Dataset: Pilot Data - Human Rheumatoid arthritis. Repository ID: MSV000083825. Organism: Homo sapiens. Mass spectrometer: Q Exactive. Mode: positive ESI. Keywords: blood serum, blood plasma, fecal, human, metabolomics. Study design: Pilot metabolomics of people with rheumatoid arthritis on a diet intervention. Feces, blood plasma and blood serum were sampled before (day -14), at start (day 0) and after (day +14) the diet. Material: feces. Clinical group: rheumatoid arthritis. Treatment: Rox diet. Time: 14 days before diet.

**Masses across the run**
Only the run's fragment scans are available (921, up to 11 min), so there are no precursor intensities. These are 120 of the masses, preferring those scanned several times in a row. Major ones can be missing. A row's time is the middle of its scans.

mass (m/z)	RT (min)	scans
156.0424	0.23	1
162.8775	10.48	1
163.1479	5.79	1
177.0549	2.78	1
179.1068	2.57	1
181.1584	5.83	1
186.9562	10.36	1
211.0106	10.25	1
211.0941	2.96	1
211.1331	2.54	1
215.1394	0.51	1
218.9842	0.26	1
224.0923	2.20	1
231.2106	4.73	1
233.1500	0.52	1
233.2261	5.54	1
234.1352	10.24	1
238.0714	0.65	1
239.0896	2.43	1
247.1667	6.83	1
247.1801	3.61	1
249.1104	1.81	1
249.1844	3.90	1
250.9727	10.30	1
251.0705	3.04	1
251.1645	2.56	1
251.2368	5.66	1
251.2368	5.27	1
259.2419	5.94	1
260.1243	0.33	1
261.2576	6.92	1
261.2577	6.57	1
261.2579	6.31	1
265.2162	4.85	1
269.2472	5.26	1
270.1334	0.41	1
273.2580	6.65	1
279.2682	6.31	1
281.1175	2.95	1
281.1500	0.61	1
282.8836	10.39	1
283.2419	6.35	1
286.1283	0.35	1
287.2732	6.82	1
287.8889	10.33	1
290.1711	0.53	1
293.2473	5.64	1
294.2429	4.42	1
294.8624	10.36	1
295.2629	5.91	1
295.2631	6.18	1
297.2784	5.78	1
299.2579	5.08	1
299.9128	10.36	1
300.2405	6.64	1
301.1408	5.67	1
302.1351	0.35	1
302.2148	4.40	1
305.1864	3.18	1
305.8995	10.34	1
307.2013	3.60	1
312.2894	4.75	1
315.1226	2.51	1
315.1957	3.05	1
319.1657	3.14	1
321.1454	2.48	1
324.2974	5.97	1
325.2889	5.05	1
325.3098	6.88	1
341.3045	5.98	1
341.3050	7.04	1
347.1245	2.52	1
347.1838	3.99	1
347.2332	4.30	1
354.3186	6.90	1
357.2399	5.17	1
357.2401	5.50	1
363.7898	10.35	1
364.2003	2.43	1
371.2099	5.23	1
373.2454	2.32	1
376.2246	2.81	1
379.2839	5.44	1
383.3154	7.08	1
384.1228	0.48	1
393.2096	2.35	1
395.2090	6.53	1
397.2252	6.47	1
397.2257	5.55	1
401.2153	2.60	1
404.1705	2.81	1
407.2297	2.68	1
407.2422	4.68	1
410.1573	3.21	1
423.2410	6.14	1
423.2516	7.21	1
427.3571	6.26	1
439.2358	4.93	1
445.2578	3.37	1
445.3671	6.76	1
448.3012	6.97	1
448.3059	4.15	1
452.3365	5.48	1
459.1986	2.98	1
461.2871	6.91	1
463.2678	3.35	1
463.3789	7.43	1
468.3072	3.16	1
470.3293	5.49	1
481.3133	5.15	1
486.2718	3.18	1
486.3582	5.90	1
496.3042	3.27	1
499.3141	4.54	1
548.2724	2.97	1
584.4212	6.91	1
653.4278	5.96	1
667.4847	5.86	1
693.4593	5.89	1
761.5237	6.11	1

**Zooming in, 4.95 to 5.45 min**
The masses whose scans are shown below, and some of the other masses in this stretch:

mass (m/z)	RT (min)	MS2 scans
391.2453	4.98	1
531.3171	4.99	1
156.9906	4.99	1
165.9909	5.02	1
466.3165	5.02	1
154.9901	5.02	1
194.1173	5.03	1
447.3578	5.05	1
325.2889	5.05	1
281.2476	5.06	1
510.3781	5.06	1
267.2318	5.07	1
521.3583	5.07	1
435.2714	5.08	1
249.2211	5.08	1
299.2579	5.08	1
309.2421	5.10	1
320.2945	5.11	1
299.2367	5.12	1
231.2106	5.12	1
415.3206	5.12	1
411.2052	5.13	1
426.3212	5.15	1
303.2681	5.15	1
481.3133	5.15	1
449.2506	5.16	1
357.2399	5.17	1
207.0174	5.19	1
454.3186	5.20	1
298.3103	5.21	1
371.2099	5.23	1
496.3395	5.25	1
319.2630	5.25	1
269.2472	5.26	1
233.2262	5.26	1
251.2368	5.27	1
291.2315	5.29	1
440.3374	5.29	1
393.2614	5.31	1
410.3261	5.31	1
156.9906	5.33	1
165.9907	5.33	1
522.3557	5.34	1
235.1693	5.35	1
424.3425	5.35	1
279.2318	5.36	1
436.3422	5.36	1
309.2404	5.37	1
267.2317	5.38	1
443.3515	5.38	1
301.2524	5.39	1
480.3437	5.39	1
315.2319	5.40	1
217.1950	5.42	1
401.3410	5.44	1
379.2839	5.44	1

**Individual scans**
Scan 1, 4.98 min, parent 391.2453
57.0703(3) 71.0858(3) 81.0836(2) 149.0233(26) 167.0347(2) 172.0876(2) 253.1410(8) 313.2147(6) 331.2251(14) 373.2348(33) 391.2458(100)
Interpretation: Likely formula C21H36O5 ([M+Na]+, ion C21H36NaO5+). Confidence 0.98.
Peak assignments:
57.0703 = C4H9+
71.0858 = C5H11+
149.0233 = C8H5O3+
167.0347 = C8H7O4+
253.1410 = C12H22NaO4+ (C9H14O lost)
313.2147 = C19H30NaO2+ (C2H6O3 lost)
331.2251 = C19H32NaO3+ (C2H4O2 lost)
373.2348 = C21H34NaO4+ (H2O lost)
391.2458 = C21H36NaO5+ (precursor)
Candidates for C21H36O5 [M+Na]+, with the chance of each:
0.17 Carboprost, CCCCCC(C)(O)C=CC1C(O)CC(O)C1CC=CCCCC(=O)O
0.83 none of these

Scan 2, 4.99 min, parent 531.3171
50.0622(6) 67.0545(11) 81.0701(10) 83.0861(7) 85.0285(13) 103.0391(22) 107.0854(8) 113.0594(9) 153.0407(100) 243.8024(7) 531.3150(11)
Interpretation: Fragments with one fitting formula: 113.0594 C6H9O2+, 107.0854 C8H11+, 103.0391 C4H7O3+, 85.0285 C4H5O2+, 81.0701 C6H9+, 67.0545 C5H7+. Tentative formulas, best first: C28H43N4O6+ 0.19. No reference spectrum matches.

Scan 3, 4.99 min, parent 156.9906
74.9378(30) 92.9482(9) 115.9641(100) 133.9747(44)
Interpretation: Likely inorganic or metal-containing ion. Confidence 0.80.

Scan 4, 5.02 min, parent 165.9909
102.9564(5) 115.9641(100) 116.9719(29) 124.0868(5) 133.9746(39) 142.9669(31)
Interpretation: Likely inorganic or metal-containing ion. Confidence 0.80.

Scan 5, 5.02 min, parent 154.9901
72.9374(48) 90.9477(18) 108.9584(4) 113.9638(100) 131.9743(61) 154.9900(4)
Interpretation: Likely inorganic or metal-containing ion. Confidence 0.80.

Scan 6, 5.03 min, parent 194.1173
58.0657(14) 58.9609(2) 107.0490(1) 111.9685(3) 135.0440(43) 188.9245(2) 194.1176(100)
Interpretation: [M]+ of C11H16NO2; best candidate, uncertain: (4-carboxyphenyl)methyl-trimethylazanium, C[N+](C)(C)Cc1ccc(C(=O)O)cc1. Confidence 0.58.
Peak assignments:
58.0657 = C3H8N+ (C8H8O2 lost)
135.0440 = C8H7O2+ (C3H9N lost)
194.1176 = C11H16NO2+ (precursor)
Candidates for C11H16NO2 [M]+, with the chance of each:
0.58 (4-carboxyphenyl)methyl-trimethylazanium, C[N+](C)(C)Cc1ccc(C(=O)O)cc1
0.06 (3-carboxyphenyl)methyl-trimethylazanium, C[N+](C)(C)Cc1cccc(C(=O)O)c1
0.36 none of these

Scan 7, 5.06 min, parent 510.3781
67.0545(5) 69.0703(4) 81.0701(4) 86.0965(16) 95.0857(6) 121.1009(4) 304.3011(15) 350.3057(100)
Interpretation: Tentative formulas, best first: C29H52NO6+ 0.81. If C29H52NO6+: assigned ions: 350.3057 C22H40NO2+, 95.0857 C7H11+, 86.0965 C5H12N+, 81.0701 C6H9+, 67.0545 C5H7+. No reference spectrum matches.

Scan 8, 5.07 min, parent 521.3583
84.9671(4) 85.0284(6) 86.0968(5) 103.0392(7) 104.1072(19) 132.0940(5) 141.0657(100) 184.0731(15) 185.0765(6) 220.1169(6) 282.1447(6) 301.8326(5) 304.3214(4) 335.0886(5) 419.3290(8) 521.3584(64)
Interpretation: Fragments with one fitting formula: 141.0657 C6H9N2O2+, 104.1072 C5H14NO+, 103.0392 C4H7O3+, 85.0284 C4H5O2+. Possible markers: 104.1072 (choline). No formula scored well. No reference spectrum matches.

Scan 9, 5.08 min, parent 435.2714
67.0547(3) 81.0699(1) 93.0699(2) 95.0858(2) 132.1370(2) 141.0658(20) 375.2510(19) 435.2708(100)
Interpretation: Ion formula probably C23H40NaO6+. Confidence 0.71.
Peak assignments:
67.0547 = C5H7+
81.0699 = C6H9+
93.0699 = C7H9+
95.0858 = C7H11+
375.2510 = C21H36NaO4+ (C2H4O2 lost)
435.2708 = C23H40NaO6+ (precursor)

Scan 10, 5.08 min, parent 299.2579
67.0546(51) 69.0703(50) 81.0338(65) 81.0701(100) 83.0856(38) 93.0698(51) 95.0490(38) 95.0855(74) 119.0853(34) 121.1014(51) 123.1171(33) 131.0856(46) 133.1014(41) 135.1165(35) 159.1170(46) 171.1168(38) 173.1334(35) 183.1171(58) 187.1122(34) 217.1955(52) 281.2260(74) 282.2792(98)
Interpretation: Fragments with one fitting formula: 123.1171 C9H15+, 95.0855 C7H11+, 95.0490 C6H7O+, 93.0698 C7H9+, 83.0856 C6H11+, 81.0701 C6H9+, 81.0338 C5H5O+, 69.0703 C5H9+, 67.0546 C5H7+. No formula scored well. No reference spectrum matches.

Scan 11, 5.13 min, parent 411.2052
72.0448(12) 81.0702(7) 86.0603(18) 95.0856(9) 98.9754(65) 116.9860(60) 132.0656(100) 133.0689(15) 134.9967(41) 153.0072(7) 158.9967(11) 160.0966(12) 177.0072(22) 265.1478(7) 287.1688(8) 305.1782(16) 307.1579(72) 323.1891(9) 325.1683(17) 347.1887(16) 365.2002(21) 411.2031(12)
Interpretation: Precursor loses CH2O2 to 365.2002, CH2O2 + H2O to 347.1887. Fragments with one fitting formula: 160.0966 C7H14NO3+, 132.0656 C5H10NO3+, 95.0856 C7H11+, 86.0603 C4H8NO+, 81.0702 C6H9+, 72.0448 C3H6NO+. No formula scored well. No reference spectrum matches.

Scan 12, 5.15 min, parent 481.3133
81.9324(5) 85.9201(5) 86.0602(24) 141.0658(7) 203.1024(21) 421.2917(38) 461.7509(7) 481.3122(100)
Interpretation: Precursor loses C2H4O2 to 421.2917. Fragments with one fitting formula: 141.0658 C6H9N2O2+, 86.0602 C4H8NO+. Tentative formulas, best first: C23H41N6O5+ 0.17. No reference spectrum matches.

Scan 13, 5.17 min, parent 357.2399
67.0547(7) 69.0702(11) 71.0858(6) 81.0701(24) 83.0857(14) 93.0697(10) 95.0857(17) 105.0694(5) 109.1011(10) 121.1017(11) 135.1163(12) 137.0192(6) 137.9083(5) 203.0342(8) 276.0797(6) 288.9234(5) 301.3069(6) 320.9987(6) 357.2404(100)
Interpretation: Ion formula probably C21H34NaO3+. May be an in-source fragment. Confidence 0.54.
Peak assignments:
67.0547 = C5H7+
69.0702 = C5H9+
71.0858 = C5H11+
81.0701 = C6H9+
83.0857 = C6H11+
93.0697 = C7H9+
95.0857 = C7H11+
105.0694 = C8H9+
109.1011 = C8H13+
121.1017 = C9H13+
135.1163 = C10H15+
357.2404 = C21H34NaO3+ (precursor)

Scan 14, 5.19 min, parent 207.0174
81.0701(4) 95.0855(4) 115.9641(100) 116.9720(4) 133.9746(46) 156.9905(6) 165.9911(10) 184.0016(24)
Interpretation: Likely inorganic or metal-containing ion. A better scan would help confirm this. Confidence 0.78.

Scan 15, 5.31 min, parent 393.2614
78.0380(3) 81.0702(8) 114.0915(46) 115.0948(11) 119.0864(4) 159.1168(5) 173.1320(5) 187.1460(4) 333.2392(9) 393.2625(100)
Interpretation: Fragments with one fitting formula: 173.1320 C13H17+, 159.1168 C12H15+, 114.0915 C6H12NO+, 81.0702 C6H9+. No formula scored well. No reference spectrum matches.

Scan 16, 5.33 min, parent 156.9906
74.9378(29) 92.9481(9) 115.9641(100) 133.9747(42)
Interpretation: Likely inorganic or metal-containing ion. Confidence 0.80.

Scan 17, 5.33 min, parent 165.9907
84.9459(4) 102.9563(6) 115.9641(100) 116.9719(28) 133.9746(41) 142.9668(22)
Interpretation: Likely inorganic or metal-containing ion. Confidence 0.80.

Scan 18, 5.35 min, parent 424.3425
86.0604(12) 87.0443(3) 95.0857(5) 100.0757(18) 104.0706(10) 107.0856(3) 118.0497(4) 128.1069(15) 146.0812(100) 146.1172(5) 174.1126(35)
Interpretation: Ion formula probably C25H46NO4+. A better scan would help confirm this. Confidence 0.83.
Peak assignments:
86.0604 = C4H8NO+
95.0857 = C7H11+
100.0757 = C5H10NO+
104.0706 = C4H10NO2+
118.0497 = C4H8NO3+
128.1069 = C7H14NO+
146.0812 = C6H12NO3+
146.1172 = C7H16NO2+
174.1126 = C8H16NO3+

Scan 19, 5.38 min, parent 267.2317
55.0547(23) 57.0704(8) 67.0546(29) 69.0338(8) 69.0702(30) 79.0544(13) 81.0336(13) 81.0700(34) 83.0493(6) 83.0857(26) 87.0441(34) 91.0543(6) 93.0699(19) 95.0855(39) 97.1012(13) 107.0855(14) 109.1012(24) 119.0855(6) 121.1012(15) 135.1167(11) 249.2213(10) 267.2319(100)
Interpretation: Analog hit: FA 18:1 | [M+H-H2O]+ | delta +1.9793 | +O -CH2. Ion formula C17H31O2+. The formula is firmer than the structure.
Peak assignments:
55.0547 = C4H7+
57.0704 = C4H9+
67.0546 = C5H7+
69.0338 = C4H5O+ (C13H26O lost)
69.0702 = C5H9+ (C12H22O2 lost)
79.0544 = C6H7+ (C11H24O2 lost)
81.0336 = C5H5O+ (C12H26O lost)
81.0700 = C6H9+ (C11H22O2 lost)
83.0493 = C5H7O+ (C12H24O lost)
83.0857 = C6H11+ (C11H20O2 lost)
87.0441 = C4H7O2+ (C13H24 lost)
91.0543 = C7H7+
93.0699 = C7H9+ (C10H22O2 lost)
95.0855 = C7H11+ (C10H20O2 lost)
97.1012 = C7H13+ (C10H18O2 lost)
107.0855 = C8H11+ (C9H20O2 lost)
109.1012 = C8H13+ (C9H18O2 lost)
121.1012 = C9H13+ (C8H18O2 lost)
135.1167 = C10H15+ (C7H16O2 lost)
249.2213 = C17H29O+ (H2O lost)
267.2319 = C17H31O2+ (precursor)

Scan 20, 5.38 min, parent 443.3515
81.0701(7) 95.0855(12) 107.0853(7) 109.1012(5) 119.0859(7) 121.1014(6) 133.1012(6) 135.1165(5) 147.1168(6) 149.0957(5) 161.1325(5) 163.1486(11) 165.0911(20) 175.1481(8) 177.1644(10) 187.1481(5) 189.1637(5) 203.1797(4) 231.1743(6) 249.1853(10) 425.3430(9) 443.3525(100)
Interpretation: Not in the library, but it fragments like Soyaspongenol C (CC1(C)C=CC2(C)CCC3(C)C(=CCC4C5(C)CCC(O)C(C)(CO)C5CCC43C)C2C1) offset by +1.9793 = +O -CH2. Formula C29H46O3, [M+H]+. The formula is firmer than the structure.
Peak assignments:
81.0701 = C6H9+
95.0855 = C7H11+
107.0853 = C8H11+
109.1012 = C8H13+
119.0859 = C9H11+
121.1014 = C9H13+
133.1012 = C10H13+
135.1165 = C10H15+
147.1168 = C11H15+
149.0957 = C10H13O+
161.1325 = C12H17+
163.1486 = C12H19+
175.1481 = C13H19+
177.1644 = C13H21+
187.1481 = C14H19+
189.1637 = C14H21+
203.1797 = C15H23+
231.1743 = C16H23O+
249.1853 = C16H25O2+ (C13H22O lost)
425.3430 = C29H45O2+ (H2O lost)
443.3525 = C29H47O3+ (precursor)

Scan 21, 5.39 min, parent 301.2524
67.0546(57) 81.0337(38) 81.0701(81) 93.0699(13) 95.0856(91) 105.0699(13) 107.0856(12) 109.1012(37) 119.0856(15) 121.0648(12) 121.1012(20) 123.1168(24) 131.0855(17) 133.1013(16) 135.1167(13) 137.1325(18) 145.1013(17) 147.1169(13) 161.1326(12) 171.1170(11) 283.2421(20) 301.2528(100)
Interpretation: Ion formula C21H33O+; adduct and structure open. Confidence 0.99.
Peak assignments:
67.0546 = C5H7+
81.0337 = C5H5O+
81.0701 = C6H9+
93.0699 = C7H9+
95.0856 = C7H11+
105.0699 = C8H9+ (C13H24O lost)
107.0856 = C8H11+ (C13H22O lost)
109.1012 = C8H13+ (C13H20O lost)
119.0856 = C9H11+ (C12H22O lost)
121.0648 = C8H9O+ (C13H24 lost)
121.1012 = C9H13+ (C12H20O lost)
123.1168 = C9H15+ (C12H18O lost)
131.0855 = C10H11+ (C11H22O lost)
133.1013 = C10H13+ (C11H20O lost)
135.1167 = C10H15+ (C11H18O lost)
137.1325 = C10H17+ (C11H16O lost)
145.1013 = C11H13+ (C10H20O lost)
147.1169 = C11H15+ (C10H18O lost)
161.1326 = C12H17+ (C9H16O lost)
171.1170 = C13H15+ (C8H18O lost)
283.2421 = C21H31+ (H2O lost)
301.2528 = C21H33O+ (precursor)

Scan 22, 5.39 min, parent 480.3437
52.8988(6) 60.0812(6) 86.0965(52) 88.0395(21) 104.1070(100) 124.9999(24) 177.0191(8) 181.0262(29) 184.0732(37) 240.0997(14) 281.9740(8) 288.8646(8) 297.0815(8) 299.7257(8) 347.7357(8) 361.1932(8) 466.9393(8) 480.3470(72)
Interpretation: Likely formula C24H50NO6P ([M+H]+, ion C24H51NO6P+). Confidence 0.93. Class: Glycerophospholipids.
Peak assignments:
60.0812 = C3H10N+
86.0965 = C5H12N+
88.0395 = C3H6NO2+
104.1070 = C5H14NO+
124.9999 = C2H6O4P+
181.0262 = C5H10O5P+
184.0732 = C5H15NO4P+
240.0997 = C8H19NO5P+
480.3470 = C24H51NO6P+ (precursor)

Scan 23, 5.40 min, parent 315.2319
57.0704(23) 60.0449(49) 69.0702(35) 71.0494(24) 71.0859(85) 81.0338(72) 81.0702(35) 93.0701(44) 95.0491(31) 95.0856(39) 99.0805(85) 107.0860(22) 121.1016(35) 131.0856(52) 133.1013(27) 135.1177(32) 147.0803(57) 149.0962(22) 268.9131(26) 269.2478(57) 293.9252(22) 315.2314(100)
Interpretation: Ion formula C21H31O2+; adduct and structure open. Confidence 0.99.
Peak assignments:
57.0704 = C4H9+
69.0702 = C5H9+
71.0494 = C4H7O+
71.0859 = C5H11+
81.0338 = C5H5O+
81.0702 = C6H9+
93.0701 = C7H9+
95.0491 = C6H7O+
95.0856 = C7H11+
99.0805 = C6H11O+
107.0860 = C8H11+
121.1016 = C9H13+ (C12H18O2 lost)
131.0856 = C10H11+ (C11H20O2 lost)
133.1013 = C10H13+ (C11H18O2 lost)
135.1177 = C10H15+ (C11H16O2 lost)
147.0803 = C10H11O+ (C11H20O lost)
149.0962 = C10H13O+ (C11H18O lost)
315.2314 = C21H31O2+ (precursor)

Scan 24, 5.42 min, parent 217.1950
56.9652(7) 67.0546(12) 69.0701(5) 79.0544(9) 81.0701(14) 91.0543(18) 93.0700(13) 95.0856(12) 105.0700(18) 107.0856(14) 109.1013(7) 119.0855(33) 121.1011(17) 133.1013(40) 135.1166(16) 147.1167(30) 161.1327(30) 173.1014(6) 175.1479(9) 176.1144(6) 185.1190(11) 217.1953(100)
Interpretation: Ion formula C16H25+; adduct and structure open. Confidence 1.00.
Peak assignments:
67.0546 = C5H7+ (C11H18 lost)
69.0701 = C5H9+ (C11H16 lost)
79.0544 = C6H7+ (C10H18 lost)
81.0701 = C6H9+ (C10H16 lost)
91.0543 = C7H7+ (C9H18 lost)
93.0700 = C7H9+ (C9H16 lost)
95.0856 = C7H11+ (C9H14 lost)
105.0700 = C8H9+ (C8H16 lost)
107.0856 = C8H11+ (C8H14 lost)
109.1013 = C8H13+ (C8H12 lost)
119.0855 = C9H11+ (C7H14 lost)
121.1011 = C9H13+ (C7H12 lost)
133.1013 = C10H13+ (C6H12 lost)
135.1166 = C10H15+ (C6H10 lost)
147.1167 = C11H15+ (C5H10 lost)
161.1327 = C12H17+ (C4H8 lost)
175.1479 = C13H19+ (C3H6 lost)
217.1953 = C16H25+ (precursor)

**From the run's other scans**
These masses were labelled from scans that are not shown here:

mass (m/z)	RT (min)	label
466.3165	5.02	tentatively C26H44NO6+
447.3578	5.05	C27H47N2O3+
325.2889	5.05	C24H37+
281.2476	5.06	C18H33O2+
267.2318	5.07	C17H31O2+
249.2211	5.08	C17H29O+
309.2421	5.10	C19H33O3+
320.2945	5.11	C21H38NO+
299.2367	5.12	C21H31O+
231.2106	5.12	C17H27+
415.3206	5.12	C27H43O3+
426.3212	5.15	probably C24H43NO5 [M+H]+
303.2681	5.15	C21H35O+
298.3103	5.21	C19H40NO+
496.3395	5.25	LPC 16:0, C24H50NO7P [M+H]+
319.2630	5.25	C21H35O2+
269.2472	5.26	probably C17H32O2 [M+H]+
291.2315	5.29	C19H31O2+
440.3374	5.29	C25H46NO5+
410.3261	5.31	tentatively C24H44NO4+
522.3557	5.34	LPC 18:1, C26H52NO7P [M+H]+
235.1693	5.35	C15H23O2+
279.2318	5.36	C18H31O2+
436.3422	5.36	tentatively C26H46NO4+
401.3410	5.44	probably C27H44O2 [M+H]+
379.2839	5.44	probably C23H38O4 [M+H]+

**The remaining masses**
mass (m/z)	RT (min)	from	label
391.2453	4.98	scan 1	probably C21H36O5 [M+Na]+
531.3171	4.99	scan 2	no label
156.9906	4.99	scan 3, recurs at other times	probably an inorganic or metal-containing ion (perhaps background, or a peak's tail)
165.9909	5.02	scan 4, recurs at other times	probably an inorganic or metal-containing ion (perhaps background, or a peak's tail)
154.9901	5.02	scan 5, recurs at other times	probably an inorganic or metal-containing ion (perhaps background, or a peak's tail)
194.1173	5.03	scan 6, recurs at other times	tentatively (4-carboxyphenyl)methyl-trimethylazanium, C11H16NO2 [M]+, usually a lab contaminant (perhaps background, or a peak's tail)
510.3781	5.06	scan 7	no label
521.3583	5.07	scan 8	no label
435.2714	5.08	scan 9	tentatively C23H40NaO6+
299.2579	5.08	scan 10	no label
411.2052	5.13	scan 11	no label
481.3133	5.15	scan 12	no label
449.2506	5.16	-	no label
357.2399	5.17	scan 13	tentatively C21H34NaO3+
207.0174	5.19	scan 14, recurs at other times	probably an inorganic or metal-containing ion (perhaps background, or a peak's tail)
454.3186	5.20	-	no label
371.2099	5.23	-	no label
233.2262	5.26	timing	probably [M+H-2H2O]+ of the molecule that gives 269.2472 (C17H32O2)
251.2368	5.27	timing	probably [M+H-H2O]+ of the molecule that gives 269.2472 (C17H32O2)
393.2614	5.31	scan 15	no label
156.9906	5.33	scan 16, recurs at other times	probably an inorganic or metal-containing ion (perhaps background, or a peak's tail)
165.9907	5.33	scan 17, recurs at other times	probably an inorganic or metal-containing ion (perhaps background, or a peak's tail)
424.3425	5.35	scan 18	tentatively C25H46NO4+
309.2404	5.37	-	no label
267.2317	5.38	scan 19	C17H31O2+
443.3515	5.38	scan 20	probably C29H46O3 [M+H]+
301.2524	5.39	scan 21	C21H33O+
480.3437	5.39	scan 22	probably C24H50NO6P [M+H]+
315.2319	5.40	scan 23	C21H31O2+
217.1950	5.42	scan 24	C16H25+

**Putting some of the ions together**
- At 5.26 min, 3 masses probably come from one molecule, C17H32O2: 269.2472 [M+H]+, 251.2368 [M+H-H2O]+ and 233.2262 [M+H-2H2O]+.